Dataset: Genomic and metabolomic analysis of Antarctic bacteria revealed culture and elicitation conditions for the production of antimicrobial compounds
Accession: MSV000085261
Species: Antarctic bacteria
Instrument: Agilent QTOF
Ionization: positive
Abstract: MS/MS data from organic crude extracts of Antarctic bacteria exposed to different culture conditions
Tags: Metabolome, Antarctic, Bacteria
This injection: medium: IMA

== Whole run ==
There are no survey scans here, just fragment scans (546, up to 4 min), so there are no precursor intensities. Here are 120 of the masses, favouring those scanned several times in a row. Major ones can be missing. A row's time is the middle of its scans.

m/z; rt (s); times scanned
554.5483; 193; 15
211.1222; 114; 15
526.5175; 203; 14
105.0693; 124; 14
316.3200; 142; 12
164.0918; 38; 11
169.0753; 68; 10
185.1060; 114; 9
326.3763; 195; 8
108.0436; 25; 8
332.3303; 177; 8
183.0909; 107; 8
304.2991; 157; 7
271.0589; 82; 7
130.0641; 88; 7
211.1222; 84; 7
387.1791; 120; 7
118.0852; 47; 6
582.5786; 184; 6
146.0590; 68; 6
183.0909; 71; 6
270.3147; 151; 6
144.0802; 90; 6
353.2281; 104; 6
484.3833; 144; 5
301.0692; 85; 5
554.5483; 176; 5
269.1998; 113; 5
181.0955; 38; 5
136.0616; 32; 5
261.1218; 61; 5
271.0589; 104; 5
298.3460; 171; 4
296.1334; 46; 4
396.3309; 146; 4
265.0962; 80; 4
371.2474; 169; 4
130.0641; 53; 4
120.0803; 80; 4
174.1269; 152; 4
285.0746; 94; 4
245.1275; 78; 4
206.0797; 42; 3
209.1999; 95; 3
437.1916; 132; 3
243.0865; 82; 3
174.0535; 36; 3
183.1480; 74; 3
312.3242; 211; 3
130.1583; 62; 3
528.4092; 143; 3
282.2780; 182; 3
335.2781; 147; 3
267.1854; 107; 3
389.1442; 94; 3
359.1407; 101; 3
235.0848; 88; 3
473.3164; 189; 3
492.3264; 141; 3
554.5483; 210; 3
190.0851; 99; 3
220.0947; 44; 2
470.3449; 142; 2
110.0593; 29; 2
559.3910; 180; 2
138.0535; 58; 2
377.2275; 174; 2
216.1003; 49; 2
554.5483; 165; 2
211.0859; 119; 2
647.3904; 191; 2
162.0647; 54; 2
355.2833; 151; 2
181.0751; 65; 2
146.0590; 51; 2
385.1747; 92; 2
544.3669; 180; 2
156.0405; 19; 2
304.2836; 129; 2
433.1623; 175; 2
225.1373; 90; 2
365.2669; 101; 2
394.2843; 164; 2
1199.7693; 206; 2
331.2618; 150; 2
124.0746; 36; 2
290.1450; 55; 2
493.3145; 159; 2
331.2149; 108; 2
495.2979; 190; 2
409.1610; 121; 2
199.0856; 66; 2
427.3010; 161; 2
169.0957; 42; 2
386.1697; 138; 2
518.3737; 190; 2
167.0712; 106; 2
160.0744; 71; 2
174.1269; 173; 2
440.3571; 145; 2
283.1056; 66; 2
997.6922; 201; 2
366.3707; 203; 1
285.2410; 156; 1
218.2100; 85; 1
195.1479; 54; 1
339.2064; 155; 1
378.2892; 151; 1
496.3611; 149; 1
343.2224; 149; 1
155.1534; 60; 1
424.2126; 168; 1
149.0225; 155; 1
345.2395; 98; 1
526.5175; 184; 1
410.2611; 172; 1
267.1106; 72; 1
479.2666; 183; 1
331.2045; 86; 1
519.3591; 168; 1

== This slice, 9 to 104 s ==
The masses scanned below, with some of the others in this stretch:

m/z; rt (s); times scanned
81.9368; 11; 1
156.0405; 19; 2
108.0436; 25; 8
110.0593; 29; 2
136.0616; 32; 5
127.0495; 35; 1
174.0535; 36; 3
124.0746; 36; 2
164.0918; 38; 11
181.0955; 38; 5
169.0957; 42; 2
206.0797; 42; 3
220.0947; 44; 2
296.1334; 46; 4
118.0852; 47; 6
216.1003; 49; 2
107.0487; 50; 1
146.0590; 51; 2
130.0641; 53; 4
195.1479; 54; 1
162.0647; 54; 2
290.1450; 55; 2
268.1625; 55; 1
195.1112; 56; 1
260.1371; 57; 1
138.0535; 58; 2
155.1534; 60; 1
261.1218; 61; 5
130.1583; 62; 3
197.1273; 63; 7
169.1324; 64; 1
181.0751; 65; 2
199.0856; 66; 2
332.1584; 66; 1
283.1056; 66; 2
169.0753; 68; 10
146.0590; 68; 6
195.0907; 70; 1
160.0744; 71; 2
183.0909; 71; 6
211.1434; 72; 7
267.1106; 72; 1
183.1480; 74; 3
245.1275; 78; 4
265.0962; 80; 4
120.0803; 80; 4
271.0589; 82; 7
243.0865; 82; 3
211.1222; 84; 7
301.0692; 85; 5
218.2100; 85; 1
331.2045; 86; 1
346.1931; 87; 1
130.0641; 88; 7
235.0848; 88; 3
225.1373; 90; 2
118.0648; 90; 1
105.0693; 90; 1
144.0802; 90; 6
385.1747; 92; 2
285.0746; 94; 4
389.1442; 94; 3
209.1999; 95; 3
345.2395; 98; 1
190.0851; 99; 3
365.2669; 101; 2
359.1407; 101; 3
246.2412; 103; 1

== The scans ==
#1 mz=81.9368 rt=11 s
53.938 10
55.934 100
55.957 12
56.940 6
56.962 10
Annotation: Reads as inorganic or metal-containing ion. Estimated probability 0.80.

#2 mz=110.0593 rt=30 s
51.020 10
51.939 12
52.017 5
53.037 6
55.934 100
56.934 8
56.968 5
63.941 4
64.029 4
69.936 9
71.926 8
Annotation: Tentative composition C6H8NO+. Much of the strong signal is not assigned to this ion.

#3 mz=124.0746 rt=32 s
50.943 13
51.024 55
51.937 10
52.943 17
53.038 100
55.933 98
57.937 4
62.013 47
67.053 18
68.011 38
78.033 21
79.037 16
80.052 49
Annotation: Likely formula C7H9NO ([M+H]+, ion C7H10NO+). This scan alone may not settle the call. Estimated probability 0.87.
Annotated peaks:
51.024: C4H3+ (C3H7NO lost)
53.038: C4H5+ (C3H5NO lost)
67.053: C5H7+ (C2H3NO lost)
78.033: C5H4N+ (C2H6O lost)

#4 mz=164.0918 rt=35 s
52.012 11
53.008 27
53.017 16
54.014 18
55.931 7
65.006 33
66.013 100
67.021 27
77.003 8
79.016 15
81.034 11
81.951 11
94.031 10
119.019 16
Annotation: The ion is C7H10N5+. This scan alone may not settle the call. Much of the strong signal is not assigned to this ion.

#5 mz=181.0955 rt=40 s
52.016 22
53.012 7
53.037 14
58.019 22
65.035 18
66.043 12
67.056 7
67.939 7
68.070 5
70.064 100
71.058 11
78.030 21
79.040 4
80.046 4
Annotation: The ion is C9H13N2O2+. This scan alone may not settle the call. Estimated probability 0.98.
Annotated peaks:
53.012: C2HN2+ (C7H12O2 lost)
67.056: C5H7+ (C4H6N2O2 lost)
70.064: C4H8N+ (C5H5NO2 lost)

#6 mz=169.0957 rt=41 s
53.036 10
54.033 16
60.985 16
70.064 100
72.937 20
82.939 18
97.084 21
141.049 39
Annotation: Tentative composition C8H13N2O2+. Estimated probability 0.66.
Annotated peaks:
54.033: C3H4N+ (C5H9NO2 lost)
70.064: C4H8N+ (C4H5NO2 lost)

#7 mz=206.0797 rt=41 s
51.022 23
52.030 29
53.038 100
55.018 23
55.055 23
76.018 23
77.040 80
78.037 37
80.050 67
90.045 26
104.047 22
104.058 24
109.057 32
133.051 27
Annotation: Likely formula C11H11NO3 ([M+H]+, ion C11H12NO3+). This scan alone may not settle the call. Estimated probability 0.74.
Annotated peaks:
51.022: C4H3+ (C7H9NO3 lost)
53.038: C4H5+ (C7H7NO3 lost)
55.018: C3H3O+ (C8H9NO2 lost)
55.055: C4H7+ (C7H5NO3 lost)
80.050: C5H6N+ (C6H6O3 lost)

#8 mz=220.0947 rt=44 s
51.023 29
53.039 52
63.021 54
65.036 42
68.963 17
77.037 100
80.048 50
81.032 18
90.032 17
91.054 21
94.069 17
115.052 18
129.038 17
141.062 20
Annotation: Tentative composition C12H14NO3+. This scan alone may not settle the call. Estimated probability 0.83.
Annotated peaks:
51.023: C4H3+ (C8H11NO3 lost)
53.039: C4H5+ (C8H9NO3 lost)
63.021: C5H3+ (C7H11NO3 lost)
77.037: C6H5+ (C6H9NO3 lost)
80.048: C5H6N+ (C7H8O3 lost)
81.032: C5H5O+ (C7H9NO2 lost)
90.032: C6H4N+ (C6H10O3 lost)
91.054: C7H7+ (C5H7NO3 lost)

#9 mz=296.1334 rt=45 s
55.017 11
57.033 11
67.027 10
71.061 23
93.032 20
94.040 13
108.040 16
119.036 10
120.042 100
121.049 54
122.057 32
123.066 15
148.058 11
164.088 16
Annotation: [M+H]+ of C12H17N5O4, probably N6,N6-Dimethyladenosine, CN(C)c1ncnc2c1ncn2C1OC(CO)C(O)C1O. Estimated probability 0.75.
Annotated peaks:
55.017: C3H3O+
57.033: C3H5O+
67.027: C3H3N2+
71.061: C3H7N2+
94.040: C4H4N3+
121.049: C4H9O4+ (C8H9N5 lost)
Candidates for C12H17N5O4 [M+H]+, with the chance of each:
N6,N6-Dimethyladenosine, CN(C)c1ncnc2c1ncn2C1OC(CO)C(O)C1O: 0.75
other: 0.25

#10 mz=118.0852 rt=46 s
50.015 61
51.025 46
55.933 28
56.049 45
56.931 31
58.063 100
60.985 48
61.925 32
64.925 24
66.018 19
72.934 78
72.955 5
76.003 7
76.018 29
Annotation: The ion is C5H12NO2+. This scan alone may not settle the call. Much of the strong signal is not assigned to this ion.

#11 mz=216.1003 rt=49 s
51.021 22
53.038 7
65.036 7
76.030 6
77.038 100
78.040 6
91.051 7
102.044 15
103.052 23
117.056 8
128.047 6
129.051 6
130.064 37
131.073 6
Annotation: Likely formula C13H13NO2 ([M+H]+, ion C13H14NO2+). Estimated probability 0.71.
Annotated peaks:
51.021: C4H3+ (C9H11NO2 lost)
53.038: C4H5+ (C9H9NO2 lost)
77.038: C6H5+ (C7H9NO2 lost)
130.064: C9H8N+ (C4H6O2 lost)

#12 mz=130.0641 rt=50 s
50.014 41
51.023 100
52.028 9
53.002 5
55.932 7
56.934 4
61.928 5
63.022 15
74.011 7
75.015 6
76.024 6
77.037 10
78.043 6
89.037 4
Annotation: Tentative composition C9H8N+. This scan alone may not settle the call. Estimated probability 0.82.
Annotated peaks:
51.023: C4H3+ (C5H5N lost)
63.022: C5H3+ (C4H5N lost)
89.037: C7H5+ (C2H3N lost)

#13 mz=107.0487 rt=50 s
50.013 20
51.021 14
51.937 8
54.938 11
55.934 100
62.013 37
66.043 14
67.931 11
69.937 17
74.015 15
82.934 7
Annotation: The ion is C7H7O+. This scan alone may not settle the call. Much of the strong signal is not assigned to this ion.

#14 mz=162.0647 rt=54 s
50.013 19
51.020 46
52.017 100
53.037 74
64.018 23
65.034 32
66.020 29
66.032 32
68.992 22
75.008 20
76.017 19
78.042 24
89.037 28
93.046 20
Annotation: Tentative composition C8H8N3O+. Estimated probability 0.56.
Annotated peaks:
52.017: C3H2N+ (C5H6N2O lost)
53.037: C4H5+ (C4H3N3O lost)
64.018: C4H2N+ (C4H6N2O lost)
66.032: C4H4N+ (C4H4N2O lost)
89.037: C7H5+ (CH3N3O lost)
93.046: C5H5N2+ (C3H3NO lost)

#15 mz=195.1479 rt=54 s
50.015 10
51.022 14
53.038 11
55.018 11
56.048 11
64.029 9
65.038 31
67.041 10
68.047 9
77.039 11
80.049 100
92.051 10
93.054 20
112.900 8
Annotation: Tentative composition C11H19N2O+. Another ion of the same compound would help confirm this. Estimated probability 0.64.
Annotated peaks:
51.022: C4H3+ (C7H16N2O lost)
53.038: C4H5+ (C7H14N2O lost)
55.018: C3H3O+ (C8H16N2 lost)
65.038: C5H5+ (C6H14N2O lost)
77.039: C6H5+ (C5H14N2O lost)
80.049: C5H6N+ (C6H13NO lost)
92.051: C6H6N+ (C5H13NO lost)

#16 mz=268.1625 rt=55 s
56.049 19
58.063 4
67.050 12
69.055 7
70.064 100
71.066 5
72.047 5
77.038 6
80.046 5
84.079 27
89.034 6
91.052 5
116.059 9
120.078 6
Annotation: Small ions: 84.079 C5H10N+, 70.064 C4H8N+, 56.049 C3H6N+.

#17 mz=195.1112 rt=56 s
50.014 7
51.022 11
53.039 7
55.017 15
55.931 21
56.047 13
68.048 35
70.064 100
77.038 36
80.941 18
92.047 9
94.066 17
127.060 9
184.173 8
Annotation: Tentative composition C10H15N2O2+. Estimated probability 0.61.
Annotated peaks:
51.022: C4H3+ (C6H12N2O2 lost)
53.039: C4H5+ (C6H10N2O2 lost)
55.017: C3H3O+ (C7H12N2O lost)
68.048: C4H6N+ (C6H9NO2 lost)
70.064: C4H8N+ (C6H7NO2 lost)
77.038: C6H5+ (C4H10N2O2 lost)
94.066: C6H8N+ (C4H7NO2 lost)
Candidates for C10H14N2O2 [M+H]+, with the chance of each:
O=C1C2CCCN2C(=O)C2CCCN12: 0.34
other: 0.66

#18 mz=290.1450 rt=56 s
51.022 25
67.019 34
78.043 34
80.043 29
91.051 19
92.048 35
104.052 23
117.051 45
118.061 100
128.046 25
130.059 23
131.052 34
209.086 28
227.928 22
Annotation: Small ions: 67.019 C4H3O+.

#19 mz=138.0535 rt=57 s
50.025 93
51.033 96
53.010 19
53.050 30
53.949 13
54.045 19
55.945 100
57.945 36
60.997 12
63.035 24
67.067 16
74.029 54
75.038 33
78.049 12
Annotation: The ion is C7H8NO2+. This scan alone may not settle the call. Much of the strong signal is not assigned to this ion.

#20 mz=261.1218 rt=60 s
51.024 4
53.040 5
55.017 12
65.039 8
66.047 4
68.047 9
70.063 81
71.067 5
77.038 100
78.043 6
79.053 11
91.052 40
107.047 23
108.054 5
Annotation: [M+H]+ of C14H16N2O3: cyclo(tyrosyl-prolyl), O=C1NC(Cc2ccc(O)cc2)C(=O)N2CCCC12, or an isomer much like it.

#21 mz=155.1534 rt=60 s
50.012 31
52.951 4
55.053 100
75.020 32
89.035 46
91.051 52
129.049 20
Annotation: Tentative composition C9H19N2+. Much of the strong signal is not assigned to this ion.

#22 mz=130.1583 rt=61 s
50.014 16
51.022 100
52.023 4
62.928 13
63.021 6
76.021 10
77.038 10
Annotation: The ion is C8H20N+.

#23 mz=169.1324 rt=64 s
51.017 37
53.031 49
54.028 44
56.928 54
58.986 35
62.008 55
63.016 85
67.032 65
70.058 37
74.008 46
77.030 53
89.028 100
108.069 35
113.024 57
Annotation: Tentative composition C9H17N2O+. Another ion of the same compound would help confirm this. Much of the strong signal is not assigned to this ion.

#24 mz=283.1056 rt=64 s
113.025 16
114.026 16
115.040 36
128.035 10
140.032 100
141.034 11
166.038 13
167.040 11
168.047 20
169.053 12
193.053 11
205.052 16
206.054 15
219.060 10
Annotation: The ion is C16H15N2O3+. This scan alone may not settle the call. Much of the strong signal is not assigned to this ion.

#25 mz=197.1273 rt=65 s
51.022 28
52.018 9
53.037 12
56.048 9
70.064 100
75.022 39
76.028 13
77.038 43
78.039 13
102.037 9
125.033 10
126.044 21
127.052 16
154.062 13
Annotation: Tentative composition C10H17N2O2+. Estimated probability 0.61.
Annotated peaks:
51.022: C4H3+ (C6H14N2O2 lost)
52.018: C3H2N+ (C7H15NO2 lost)
53.037: C4H5+ (C6H12N2O2 lost)
56.048: C3H6N+ (C7H11NO2 lost)
70.064: C4H8N+ (C6H9NO2 lost)
77.038: C6H5+ (C4H12N2O2 lost)
125.033: C5H5N2O2+ (C5H12 lost)

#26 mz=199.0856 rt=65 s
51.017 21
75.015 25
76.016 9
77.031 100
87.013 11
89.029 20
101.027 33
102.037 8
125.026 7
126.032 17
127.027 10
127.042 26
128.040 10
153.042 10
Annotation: The ion is C12H11N2O+. This scan alone may not settle the call. Much of the strong signal is not assigned to this ion.

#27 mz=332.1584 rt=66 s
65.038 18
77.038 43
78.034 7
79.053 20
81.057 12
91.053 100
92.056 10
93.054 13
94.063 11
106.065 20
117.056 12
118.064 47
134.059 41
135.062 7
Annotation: Ranked ion formulas (unconfirmed): C17H22N3O4+, score 0.58. The first would be C17H21N3O4 as [M+H]+. If C17H22N3O4+: assigned product ions: 134.059 C8H8NO+, 118.064 C8H8N+, 106.065 C7H8N+, 93.054 C3H9O3+, 91.053 C7H7+, 79.053 C6H7+, 78.034 C5H4N+, 77.038 C6H5+, 65.038 C5H5+.

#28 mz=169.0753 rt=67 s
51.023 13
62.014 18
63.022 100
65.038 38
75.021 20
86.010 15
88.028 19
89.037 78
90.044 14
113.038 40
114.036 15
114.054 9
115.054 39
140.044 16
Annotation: Tentatively Norharman, c1ccc2c(c1)[nH]c1cnccc12 (C11H8N2, [M+H]+). Estimated probability 0.52.
Annotated peaks:
51.023: C4H3+ (C7H6N2 lost)
63.022: C5H3+ (C6H6N2 lost)
65.038: C5H5+ (C6H4N2 lost)
89.037: C7H5+ (C4H4N2 lost)
113.038: C9H5+ (C2H4N2 lost)
115.054: C9H7+ (C2H2N2 lost)
Candidates for C11H8N2 [M+H]+, with the chance of each:
Norharman, c1ccc2c(c1)[nH]c1cnccc12: 0.52
C1=Cc2c[nH]c3cccc(c23)C=N1: 0.04
other: 0.44

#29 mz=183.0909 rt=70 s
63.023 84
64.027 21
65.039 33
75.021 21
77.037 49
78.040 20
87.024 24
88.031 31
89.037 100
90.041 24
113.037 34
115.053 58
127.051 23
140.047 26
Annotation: Tentatively Harman, Cc1nccc2c1[nH]c1ccccc12 (C12H10N2, [M+H]+). Estimated probability 0.53.
Annotated peaks:
63.023: C5H3+ (C7H8N2 lost)
65.039: C5H5+ (C7H6N2 lost)
77.037: C6H5+ (C6H6N2 lost)
89.037: C7H5+ (C5H6N2 lost)
113.037: C9H5+ (C3H6N2 lost)
115.053: C9H7+ (C3H4N2 lost)
Candidates for C12H10N2 [M+H]+, with the chance of each:
Harman, Cc1nccc2c1[nH]c1ccccc12: 0.53
Marinoquinoline A, Cc1nc2ccccc2c2cc[nH]c12: 0.03
other: 0.44

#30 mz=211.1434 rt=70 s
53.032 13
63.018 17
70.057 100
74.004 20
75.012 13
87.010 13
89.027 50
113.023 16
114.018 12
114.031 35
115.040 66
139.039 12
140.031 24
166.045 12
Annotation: Tentative composition C11H19N2O2+. This scan alone may not settle the call. Much of the strong signal is not assigned to this ion.

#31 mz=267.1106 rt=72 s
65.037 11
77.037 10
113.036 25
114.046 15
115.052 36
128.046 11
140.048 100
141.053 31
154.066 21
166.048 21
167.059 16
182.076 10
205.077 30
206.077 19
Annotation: Tentative composition C16H15N2O2+. Another ion of the same compound would help confirm this. Estimated probability 0.69.
Annotated peaks:
65.037: C5H5+
77.037: C6H5+ (C10H10N2O2 lost)
113.036: C4H5N2O2+ (C12H10 lost)
140.048: C10H6N+ (C6H9NO2 lost)
167.059: C11H7N2+ (C5H8O2 lost)
205.077: C14H9N2+ (C2H6O2 lost)

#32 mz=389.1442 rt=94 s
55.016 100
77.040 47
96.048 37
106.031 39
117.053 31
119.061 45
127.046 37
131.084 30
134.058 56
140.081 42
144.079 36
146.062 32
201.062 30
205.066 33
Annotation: Small ions: 117.053 C5H9O3+, 55.016 C3H3O+.

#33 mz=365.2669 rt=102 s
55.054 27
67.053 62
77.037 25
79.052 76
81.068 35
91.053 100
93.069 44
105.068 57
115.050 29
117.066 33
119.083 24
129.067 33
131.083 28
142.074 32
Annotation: The ion is C22H37O4+. This scan alone may not settle the call. Estimated probability 0.95.
Annotated peaks:
55.054: C4H7+
67.053: C5H7+
77.037: C6H5+
79.052: C6H7+
81.068: C6H9+
91.053: C7H7+
93.069: C7H9+

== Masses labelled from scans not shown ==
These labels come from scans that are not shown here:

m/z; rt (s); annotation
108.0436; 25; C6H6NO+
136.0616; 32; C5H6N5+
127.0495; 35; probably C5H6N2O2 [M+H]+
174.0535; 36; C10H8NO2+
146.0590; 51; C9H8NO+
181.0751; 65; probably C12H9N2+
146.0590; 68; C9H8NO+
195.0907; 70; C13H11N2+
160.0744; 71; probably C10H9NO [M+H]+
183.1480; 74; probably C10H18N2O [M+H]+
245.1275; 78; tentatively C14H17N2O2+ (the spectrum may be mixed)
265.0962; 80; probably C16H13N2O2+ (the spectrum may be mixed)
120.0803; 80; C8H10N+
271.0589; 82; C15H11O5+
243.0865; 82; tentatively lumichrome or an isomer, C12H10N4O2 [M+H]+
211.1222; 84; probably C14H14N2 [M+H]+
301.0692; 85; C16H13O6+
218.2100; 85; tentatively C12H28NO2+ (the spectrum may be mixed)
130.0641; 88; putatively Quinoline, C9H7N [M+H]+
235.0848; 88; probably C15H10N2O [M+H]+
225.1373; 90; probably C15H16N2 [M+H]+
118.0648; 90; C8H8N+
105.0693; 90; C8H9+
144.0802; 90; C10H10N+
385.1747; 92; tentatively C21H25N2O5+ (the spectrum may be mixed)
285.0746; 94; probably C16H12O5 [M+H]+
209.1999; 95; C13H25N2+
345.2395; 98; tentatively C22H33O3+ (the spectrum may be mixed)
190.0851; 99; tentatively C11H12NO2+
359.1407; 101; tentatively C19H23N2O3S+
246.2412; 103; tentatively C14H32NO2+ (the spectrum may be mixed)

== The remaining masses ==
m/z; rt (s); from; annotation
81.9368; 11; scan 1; probably an inorganic or metal-containing ion
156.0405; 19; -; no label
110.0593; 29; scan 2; tentatively C6H8NO+ (the spectrum may be mixed)
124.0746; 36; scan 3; probably C7H9NO [M+H]+
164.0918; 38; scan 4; probably C7H10N5+ (the spectrum may be mixed)
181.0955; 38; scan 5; probably C9H13N2O2+
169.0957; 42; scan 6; tentatively C8H13N2O2+
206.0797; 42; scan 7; probably C11H11NO3 [M+H]+
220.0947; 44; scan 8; tentatively C12H14NO3+
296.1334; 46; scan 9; likely N6,N6-Dimethyladenosine, C12H17N5O4 [M+H]+
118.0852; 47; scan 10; probably C5H12NO2+ (the spectrum may be mixed)
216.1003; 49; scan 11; probably C13H13NO2 [M+H]+
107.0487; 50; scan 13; probably C7H7O+ (the spectrum may be mixed)
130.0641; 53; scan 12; tentatively C9H8N+
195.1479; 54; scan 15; tentatively C11H19N2O+
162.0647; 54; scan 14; tentatively C8H8N3O+
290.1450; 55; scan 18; no label
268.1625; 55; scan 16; no label
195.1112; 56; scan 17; tentatively C10H15N2O2+
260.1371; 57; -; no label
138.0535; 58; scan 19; probably C7H8NO2+ (the spectrum may be mixed)
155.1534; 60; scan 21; tentatively C9H19N2+ (the spectrum may be mixed)
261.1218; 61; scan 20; likely cyclo(tyrosyl-prolyl) or an isomer, C14H16N2O3 [M+H]+
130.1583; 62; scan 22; probably C8H20N+
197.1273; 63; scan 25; tentatively C10H17N2O2+
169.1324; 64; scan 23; tentatively C9H17N2O+ (the spectrum may be mixed)
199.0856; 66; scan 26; probably C12H11N2O+ (the spectrum may be mixed)
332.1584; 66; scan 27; no label
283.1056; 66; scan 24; probably C16H15N2O3+ (the spectrum may be mixed)
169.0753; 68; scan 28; tentatively Norharman, C11H8N2 [M+H]+
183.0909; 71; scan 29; tentatively Harman, C12H10N2 [M+H]+
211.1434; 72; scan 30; tentatively C11H19N2O2+ (the spectrum may be mixed)
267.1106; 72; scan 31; tentatively C16H15N2O2+
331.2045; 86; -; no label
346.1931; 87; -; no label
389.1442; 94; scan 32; no label
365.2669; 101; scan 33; probably C22H37O4+